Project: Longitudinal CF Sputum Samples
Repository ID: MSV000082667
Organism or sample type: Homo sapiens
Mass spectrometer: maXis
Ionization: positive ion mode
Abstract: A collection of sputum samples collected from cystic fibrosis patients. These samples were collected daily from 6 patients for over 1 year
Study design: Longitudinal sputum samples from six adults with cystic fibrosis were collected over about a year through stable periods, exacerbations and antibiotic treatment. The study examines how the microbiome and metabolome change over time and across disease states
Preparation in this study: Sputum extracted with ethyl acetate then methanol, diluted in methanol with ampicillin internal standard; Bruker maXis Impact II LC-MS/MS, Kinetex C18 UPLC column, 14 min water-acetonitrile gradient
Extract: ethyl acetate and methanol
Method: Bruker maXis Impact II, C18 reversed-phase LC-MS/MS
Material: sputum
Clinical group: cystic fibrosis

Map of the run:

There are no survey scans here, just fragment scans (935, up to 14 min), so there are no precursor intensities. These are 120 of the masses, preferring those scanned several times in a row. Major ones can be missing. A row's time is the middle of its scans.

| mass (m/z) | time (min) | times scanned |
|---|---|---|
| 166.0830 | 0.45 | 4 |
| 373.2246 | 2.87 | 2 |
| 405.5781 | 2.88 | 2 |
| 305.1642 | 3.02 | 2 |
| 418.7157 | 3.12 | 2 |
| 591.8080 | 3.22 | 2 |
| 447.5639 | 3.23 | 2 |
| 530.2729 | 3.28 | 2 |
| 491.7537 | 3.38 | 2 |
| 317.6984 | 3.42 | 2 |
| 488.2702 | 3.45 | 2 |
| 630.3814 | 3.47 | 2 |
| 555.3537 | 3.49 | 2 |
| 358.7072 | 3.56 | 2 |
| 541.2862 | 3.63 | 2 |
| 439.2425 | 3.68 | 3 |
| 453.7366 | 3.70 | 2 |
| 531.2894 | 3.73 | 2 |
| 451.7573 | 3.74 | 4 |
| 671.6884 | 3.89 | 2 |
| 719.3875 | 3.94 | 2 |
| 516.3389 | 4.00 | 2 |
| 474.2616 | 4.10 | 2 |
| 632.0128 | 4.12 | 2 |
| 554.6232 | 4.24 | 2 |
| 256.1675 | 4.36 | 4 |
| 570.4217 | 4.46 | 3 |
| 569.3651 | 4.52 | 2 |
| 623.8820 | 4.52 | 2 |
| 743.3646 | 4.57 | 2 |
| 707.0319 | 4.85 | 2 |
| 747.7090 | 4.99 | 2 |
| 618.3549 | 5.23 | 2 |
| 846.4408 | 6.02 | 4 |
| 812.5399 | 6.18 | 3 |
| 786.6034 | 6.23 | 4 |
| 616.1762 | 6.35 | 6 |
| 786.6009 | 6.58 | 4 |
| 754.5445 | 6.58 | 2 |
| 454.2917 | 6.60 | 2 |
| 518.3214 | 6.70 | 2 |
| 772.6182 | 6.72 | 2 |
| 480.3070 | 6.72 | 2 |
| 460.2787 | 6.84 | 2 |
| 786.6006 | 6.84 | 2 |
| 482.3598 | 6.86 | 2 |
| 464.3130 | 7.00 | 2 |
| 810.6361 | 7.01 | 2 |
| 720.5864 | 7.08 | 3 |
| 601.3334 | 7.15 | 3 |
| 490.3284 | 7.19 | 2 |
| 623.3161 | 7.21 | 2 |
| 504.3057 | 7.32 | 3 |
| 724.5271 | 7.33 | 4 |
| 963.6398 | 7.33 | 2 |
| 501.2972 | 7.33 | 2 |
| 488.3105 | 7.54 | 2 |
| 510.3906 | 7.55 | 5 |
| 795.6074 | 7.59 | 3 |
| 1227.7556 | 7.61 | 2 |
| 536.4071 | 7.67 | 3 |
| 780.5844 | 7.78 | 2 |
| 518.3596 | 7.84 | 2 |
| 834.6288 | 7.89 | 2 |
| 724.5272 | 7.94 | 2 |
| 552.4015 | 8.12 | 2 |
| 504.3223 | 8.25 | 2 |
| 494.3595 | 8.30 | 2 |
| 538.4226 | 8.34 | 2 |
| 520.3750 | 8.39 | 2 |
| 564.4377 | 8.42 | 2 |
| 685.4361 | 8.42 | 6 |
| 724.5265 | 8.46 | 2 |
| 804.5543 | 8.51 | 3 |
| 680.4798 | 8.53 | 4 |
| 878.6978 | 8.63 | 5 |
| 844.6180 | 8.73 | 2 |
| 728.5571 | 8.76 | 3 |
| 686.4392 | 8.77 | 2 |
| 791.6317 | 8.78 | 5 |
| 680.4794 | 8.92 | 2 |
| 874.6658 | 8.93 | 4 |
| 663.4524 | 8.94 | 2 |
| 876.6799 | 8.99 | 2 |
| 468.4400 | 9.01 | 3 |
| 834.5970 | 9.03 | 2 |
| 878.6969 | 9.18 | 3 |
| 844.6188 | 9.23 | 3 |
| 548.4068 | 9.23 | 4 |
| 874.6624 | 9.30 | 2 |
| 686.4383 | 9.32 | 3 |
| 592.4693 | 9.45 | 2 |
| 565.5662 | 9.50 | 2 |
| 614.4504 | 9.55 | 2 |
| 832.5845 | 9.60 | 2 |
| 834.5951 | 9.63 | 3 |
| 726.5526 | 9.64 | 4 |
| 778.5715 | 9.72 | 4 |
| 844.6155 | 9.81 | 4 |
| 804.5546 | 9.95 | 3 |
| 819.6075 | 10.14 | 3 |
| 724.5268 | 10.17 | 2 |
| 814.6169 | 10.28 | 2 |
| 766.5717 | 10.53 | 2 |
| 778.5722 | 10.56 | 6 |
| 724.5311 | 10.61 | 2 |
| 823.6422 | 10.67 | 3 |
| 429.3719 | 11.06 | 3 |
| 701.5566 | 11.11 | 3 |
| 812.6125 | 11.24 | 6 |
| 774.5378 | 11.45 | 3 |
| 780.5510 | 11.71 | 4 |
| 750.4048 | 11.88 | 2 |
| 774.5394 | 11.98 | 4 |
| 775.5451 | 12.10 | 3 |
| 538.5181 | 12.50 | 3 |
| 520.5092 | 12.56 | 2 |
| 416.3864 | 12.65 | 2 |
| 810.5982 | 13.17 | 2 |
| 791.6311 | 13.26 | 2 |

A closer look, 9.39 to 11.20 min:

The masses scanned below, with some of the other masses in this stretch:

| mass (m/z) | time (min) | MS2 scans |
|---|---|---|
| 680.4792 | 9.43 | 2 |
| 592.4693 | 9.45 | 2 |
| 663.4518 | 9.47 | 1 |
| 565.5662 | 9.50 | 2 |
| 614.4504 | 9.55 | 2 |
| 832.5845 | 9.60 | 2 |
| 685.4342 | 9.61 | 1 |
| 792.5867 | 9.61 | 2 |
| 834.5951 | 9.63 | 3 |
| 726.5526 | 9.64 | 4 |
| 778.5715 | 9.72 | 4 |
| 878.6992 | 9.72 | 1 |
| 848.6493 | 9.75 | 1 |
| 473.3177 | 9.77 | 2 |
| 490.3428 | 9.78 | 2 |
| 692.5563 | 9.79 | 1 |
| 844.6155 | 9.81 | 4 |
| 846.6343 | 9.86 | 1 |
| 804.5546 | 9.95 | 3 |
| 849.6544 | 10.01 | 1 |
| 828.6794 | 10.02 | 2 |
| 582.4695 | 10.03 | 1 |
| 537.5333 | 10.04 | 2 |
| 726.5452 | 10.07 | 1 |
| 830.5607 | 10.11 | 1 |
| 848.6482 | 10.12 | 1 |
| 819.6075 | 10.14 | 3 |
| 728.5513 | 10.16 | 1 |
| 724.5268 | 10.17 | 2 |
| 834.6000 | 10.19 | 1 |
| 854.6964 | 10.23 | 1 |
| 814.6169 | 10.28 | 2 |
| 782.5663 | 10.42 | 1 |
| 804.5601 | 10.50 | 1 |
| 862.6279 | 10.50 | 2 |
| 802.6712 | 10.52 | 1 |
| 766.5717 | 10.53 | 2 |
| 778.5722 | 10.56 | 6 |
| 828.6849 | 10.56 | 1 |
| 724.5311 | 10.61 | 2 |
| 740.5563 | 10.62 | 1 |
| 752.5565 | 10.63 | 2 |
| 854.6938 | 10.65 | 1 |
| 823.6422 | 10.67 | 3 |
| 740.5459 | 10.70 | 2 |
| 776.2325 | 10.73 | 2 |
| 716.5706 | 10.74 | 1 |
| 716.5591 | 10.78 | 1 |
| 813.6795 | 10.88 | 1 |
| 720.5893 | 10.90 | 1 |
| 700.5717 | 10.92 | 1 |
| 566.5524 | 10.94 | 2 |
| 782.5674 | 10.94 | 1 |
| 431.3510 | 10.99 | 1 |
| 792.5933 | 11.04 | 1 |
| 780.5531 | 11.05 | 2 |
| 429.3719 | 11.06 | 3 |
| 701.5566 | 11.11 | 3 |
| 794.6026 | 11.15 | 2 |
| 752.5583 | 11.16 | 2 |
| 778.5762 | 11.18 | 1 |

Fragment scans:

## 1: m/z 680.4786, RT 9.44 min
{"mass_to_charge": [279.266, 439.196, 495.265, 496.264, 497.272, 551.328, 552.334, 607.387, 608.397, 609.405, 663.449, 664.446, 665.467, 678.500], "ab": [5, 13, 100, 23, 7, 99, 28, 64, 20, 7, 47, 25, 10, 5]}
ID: The ion is C42H67NO4P+. (p = 0.94). Class: Organic phosphoric acids and derivatives.
Fragment ions:
664.446: C41H63NO4P+ (loss of CH4)
609.405: C38H58O4P+ (loss of C4H9N)
608.397: C38H57O4P+•
607.387: C38H56O4P+ (loss of C4H11N)
551.328: C34H48O4P+
495.265: C30H40O4P+

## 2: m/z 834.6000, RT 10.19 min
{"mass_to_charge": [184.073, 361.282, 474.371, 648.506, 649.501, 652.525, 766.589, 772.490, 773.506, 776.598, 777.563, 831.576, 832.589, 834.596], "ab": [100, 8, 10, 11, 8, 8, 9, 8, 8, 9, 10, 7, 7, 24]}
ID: phosphatidylcholine; PC 40:6; C48H84NO8P; [M+H]+. Only the total of carbons and double bonds is known.
Fragment ions:
474.371: C26H53NO4P+

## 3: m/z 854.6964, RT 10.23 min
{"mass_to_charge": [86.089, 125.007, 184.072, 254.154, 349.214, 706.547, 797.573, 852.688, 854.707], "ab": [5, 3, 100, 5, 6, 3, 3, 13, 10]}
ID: Lipid: PC O-42:3 (C50H96NO7P, [M+H]+). Sum composition; the individual chains are not resolved.
Fragment ions:
854.707: C50H97NO7P+ (precursor)
254.154: C17H20NO+

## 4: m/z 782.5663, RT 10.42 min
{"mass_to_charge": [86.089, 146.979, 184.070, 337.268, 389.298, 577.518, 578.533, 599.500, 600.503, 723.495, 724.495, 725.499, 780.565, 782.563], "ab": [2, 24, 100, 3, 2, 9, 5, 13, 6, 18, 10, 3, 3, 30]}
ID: The ion is C42H82NNaO8P+. (p = 0.97).
Fragment ions:
782.563: C42H82NNaO8P+ (precursor)
723.495: C39H73NaO8P+ (loss of C3H9N)

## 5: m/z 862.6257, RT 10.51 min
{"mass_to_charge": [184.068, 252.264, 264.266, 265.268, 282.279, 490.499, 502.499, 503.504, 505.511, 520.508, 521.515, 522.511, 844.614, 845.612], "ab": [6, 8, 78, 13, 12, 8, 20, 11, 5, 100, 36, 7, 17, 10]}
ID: [M+H]+ of Hex2Cer 18:1;O2/16:0, C46H87NO13; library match, given at the level the spectrum supports.
Fragment ions:
844.614: C46H86NO12+ (loss of H2O)
520.508: C34H66NO2+
490.499: C33H64NO+
282.279: C18H36NO+

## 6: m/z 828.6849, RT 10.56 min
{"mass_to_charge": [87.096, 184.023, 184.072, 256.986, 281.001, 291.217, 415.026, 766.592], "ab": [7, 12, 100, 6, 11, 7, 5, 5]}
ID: ether phosphatidylcholine; PC O-40:2; C48H94NO7P; [M+H]+. Only the total of carbons and double bonds is known.

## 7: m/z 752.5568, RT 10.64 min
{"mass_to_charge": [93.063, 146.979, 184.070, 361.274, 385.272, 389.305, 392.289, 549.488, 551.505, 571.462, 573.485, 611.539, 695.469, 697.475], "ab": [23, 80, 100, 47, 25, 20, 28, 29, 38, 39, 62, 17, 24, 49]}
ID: The ion is C43H79NO7P+. A better scan would help confirm this.

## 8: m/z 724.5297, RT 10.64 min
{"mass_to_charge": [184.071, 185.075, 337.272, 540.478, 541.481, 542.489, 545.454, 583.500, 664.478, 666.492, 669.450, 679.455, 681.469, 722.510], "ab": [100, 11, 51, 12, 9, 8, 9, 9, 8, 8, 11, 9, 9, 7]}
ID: Best ion formula, uncertain: C41H75NO7P+. A better scan would help confirm this.

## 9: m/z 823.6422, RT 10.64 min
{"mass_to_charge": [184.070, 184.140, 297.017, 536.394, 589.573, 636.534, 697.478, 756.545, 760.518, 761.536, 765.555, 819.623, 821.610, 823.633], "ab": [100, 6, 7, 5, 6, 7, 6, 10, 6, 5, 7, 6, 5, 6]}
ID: Best ion formula, uncertain: C48H89NO7P+. What was isolated is the M+1 isotope of that ion.

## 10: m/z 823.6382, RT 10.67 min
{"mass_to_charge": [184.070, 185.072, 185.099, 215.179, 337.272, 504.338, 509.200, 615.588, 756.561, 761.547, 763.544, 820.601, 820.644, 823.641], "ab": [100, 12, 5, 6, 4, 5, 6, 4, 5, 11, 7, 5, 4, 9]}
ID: Best ion formula, uncertain: C48H89NO7P+. What was isolated is the M+1 isotope of that ion.

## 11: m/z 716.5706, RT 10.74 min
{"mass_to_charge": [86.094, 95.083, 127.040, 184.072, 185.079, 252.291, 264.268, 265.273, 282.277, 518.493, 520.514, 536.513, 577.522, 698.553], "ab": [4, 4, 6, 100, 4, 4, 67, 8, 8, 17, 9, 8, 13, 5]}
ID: A weak lead: SM 34:3;O2, C39H75N2O6P, [M+NH4]+. A better scan would help confirm this. (p = 0.66).
Fragment ions:
536.513: C33H66N3O2+
518.493: C34H64NO2+
264.268: C18H34N+

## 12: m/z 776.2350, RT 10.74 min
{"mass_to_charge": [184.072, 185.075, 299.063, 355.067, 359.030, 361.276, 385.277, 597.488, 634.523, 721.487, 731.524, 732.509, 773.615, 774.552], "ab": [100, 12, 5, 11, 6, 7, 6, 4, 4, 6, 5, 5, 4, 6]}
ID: Likely siloxane background ion. A better scan would help confirm this. (p = 0.90)

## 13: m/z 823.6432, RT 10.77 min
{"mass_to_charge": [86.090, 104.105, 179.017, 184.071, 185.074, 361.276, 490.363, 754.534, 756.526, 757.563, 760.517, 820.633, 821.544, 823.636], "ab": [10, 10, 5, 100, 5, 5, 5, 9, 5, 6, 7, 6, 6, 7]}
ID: Best ion formula, uncertain: C48H89NO7P+. What was isolated is the M+1 isotope of that ion.

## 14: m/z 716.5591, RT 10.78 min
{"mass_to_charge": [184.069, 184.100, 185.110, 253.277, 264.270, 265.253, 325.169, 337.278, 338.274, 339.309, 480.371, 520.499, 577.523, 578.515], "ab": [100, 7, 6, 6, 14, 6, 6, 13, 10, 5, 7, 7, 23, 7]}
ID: Best ion formula, uncertain: C40H79NO7P+.

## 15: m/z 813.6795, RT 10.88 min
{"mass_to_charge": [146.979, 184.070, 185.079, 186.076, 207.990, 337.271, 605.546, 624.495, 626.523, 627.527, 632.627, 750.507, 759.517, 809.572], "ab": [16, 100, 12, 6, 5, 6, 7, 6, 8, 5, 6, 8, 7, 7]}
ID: Best ion formula, uncertain: C47H94N2O6P+. A better scan would help confirm this.

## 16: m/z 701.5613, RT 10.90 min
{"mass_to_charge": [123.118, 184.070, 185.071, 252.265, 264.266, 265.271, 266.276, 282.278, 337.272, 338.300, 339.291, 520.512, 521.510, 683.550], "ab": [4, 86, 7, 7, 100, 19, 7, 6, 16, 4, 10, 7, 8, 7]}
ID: Best ion formula, uncertain: C39H78N2O6P+. A better scan would help confirm this. Much of the strong signal is not assigned to this ion.

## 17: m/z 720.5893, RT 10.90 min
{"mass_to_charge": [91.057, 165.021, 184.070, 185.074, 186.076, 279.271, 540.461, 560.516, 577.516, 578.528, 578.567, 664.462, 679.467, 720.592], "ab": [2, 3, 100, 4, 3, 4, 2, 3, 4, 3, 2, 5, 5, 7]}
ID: The ion is C40H83NO7P+. A better scan would help confirm this.

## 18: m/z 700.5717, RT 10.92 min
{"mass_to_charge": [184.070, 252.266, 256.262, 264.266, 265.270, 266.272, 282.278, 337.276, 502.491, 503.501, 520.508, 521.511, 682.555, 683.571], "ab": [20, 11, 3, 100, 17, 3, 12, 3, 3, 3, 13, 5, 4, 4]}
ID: HexCer 18:1;O2/16:0, C40H77NO8, [M+H]+; hexosylceramide by its class-specific fragments. Double-bond positions are not determined.
Fragment ions:
520.508: C34H66NO2+
282.278: C18H36NO+

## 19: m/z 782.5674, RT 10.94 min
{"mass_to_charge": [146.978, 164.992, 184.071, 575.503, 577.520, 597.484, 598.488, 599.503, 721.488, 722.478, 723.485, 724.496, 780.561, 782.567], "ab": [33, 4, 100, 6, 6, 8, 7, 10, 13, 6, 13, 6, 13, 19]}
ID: Best ion formula, uncertain: C42H82NNaO8P+. A better scan would help confirm this.

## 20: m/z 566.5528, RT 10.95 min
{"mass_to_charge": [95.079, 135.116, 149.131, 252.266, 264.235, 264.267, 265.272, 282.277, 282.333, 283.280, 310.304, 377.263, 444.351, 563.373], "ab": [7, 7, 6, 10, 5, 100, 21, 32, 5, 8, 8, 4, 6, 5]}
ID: [M+H]+ of Cer 18:1;O2/18:0, C36H71NO3 (rule-based lipid annotation).
Fragment ions:
264.267: C18H34N+
135.116: C10H15+

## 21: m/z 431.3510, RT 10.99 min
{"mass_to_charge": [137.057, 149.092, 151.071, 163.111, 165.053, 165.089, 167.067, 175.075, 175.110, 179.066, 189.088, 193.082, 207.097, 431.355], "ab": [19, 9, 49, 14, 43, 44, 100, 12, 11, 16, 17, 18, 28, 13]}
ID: Best ion formula, uncertain: C28H47O3+. A better scan would help confirm this. Much of the strong signal is not assigned to this ion.

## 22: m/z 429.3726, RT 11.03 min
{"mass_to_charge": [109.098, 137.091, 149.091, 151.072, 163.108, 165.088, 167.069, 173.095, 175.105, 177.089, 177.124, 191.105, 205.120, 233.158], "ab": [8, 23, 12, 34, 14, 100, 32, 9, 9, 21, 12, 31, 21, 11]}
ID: The ion is C29H49O2+. Much of the strong signal is not assigned to this ion.

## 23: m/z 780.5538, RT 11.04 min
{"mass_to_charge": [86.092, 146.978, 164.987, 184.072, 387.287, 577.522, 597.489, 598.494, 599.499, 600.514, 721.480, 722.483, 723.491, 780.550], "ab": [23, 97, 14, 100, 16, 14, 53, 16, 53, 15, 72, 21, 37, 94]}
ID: Probably PC 36:5, C44H78NO8P, as [M+H]+. (p = 0.78).
Fragment ions:
780.550: C44H79NO8P+ (precursor)
723.491: C41H72O8P+ (loss of C3H7N)
721.480: C41H70O8P+ (loss of C3H9N)
600.514: C42H66NO+
597.489: C42H63NO+•
577.522: C40H67NO+•
387.287: C25H39O3+

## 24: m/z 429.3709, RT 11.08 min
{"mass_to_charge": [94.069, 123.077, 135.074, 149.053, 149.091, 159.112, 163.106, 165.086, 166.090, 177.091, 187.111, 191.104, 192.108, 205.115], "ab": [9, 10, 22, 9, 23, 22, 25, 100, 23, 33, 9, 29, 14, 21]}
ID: Best ion formula, uncertain: C29H49O2+. Much of the strong signal is not assigned to this ion.

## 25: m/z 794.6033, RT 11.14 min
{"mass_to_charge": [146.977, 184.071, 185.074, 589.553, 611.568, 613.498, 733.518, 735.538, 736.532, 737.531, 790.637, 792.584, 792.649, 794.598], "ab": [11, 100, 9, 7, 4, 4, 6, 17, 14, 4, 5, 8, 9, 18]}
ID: The ion is C46H85NO7P+. A better scan would help confirm this.

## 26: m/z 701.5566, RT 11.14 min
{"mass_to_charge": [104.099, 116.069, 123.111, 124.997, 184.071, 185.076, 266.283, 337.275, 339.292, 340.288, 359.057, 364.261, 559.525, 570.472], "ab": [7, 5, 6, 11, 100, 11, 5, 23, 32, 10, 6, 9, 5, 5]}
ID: The ion is C39H78N2O6P+.

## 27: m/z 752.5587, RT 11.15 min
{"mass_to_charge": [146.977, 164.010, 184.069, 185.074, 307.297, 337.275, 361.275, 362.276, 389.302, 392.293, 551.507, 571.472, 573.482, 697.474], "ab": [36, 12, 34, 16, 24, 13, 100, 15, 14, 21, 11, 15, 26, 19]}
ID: Best ion formula, uncertain: C43H79NO7P+. (p = 0.83). Class: Glycerophospholipids.
Fragment ions:
571.472: C37H63O4+
551.507: C38H65NO+•
389.302: C25H41O3+
361.275: C26H35N+•
337.275: C24H35N+•
307.297: C21H39O+
164.010: C4H7NO4P+

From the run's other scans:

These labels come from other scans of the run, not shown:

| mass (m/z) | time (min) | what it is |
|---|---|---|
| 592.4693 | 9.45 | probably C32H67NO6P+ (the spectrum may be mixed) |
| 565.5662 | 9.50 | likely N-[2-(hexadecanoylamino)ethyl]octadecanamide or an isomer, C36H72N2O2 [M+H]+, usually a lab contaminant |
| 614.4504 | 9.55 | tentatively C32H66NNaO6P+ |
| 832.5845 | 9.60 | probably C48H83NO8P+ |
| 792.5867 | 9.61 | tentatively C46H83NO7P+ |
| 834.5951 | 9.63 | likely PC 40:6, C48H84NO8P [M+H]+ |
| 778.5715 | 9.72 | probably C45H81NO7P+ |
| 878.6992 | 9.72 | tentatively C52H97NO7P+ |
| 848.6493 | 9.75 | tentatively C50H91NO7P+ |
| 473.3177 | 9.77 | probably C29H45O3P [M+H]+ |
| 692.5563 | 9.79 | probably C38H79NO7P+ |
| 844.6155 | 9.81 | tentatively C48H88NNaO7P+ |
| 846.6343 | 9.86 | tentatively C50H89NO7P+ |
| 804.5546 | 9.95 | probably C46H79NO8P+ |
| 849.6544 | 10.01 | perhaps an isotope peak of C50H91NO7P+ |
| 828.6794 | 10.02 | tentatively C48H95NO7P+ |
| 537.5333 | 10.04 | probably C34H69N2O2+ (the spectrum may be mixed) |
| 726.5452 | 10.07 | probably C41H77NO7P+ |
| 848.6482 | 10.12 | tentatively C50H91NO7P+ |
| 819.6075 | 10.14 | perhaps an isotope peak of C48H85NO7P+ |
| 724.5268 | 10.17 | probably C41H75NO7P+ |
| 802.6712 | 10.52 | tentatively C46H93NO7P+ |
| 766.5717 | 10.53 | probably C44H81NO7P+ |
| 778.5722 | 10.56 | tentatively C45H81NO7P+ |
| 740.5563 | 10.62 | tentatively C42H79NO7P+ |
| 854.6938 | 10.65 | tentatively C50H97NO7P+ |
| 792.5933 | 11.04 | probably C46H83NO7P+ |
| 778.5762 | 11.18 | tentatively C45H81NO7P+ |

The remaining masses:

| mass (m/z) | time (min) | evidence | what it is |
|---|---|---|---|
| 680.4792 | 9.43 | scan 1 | C42H67NO4P+ |
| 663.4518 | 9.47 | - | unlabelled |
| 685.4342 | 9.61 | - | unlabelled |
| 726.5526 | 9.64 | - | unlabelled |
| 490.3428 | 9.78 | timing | probably [M+NH4]+ of the molecule that gives 473.3177 (C29H45O3P) |
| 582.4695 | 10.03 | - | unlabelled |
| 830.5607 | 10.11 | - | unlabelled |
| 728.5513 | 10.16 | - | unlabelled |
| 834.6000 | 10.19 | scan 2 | PC 40:6, C48H84NO8P [M+H]+ |
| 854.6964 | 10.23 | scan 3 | PC O-42:3, C50H96NO7P [M+H]+ |
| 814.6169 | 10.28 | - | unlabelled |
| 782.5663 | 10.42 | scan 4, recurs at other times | C42H82NNaO8P+ (perhaps background, or a peak's tail) |
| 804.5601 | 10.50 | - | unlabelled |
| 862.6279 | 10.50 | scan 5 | putatively Hex2Cer 18:1;O2/16:0, C46H87NO13 [M+H]+ |
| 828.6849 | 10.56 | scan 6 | PC O-40:2, C48H94NO7P [M+H]+ |
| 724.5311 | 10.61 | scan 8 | tentatively C41H75NO7P+ |
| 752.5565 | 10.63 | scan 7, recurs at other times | probably C43H79NO7P+ (perhaps background, or a peak's tail) |
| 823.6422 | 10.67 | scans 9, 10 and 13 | perhaps an isotope peak of C48H89NO7P+ |
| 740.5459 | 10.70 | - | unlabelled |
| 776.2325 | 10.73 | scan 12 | probably a siloxane background ion |
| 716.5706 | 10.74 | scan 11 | tentatively SM 34:3;O2, C39H75N2O6P [M+NH4]+ |
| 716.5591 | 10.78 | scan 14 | tentatively C40H79NO7P+ |
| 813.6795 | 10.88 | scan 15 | tentatively C47H94N2O6P+ |
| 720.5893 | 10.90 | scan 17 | probably C40H83NO7P+ |
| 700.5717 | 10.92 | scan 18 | HexCer 18:1;O2/16:0, C40H77NO8 [M+H]+ |
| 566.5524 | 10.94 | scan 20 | Cer 18:1;O2/18:0, C36H71NO3 [M+H]+ |
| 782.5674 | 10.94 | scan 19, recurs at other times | tentatively C42H82NNaO8P+ (perhaps background, or a peak's tail) |
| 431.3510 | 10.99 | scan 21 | tentatively C28H47O3+ (the spectrum may be mixed) |
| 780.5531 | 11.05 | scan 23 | likely PC 36:5, C44H78NO8P [M+H]+ |
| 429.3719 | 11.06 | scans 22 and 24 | probably C29H49O2+ (the spectrum may be mixed) |
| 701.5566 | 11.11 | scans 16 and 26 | tentatively C39H78N2O6P+ (the spectrum may be mixed) |
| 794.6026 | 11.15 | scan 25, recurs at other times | probably C46H85NO7P+ (perhaps background, or a peak's tail) |
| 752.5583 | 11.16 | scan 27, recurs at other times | tentatively C43H79NO7P+ (perhaps background, or a peak's tail) |

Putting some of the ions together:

- At 9.77 min, 2 masses probably come from one molecule, C29H45O3P: 473.3177 [M+H]+ and 490.3428 [M+NH4]+.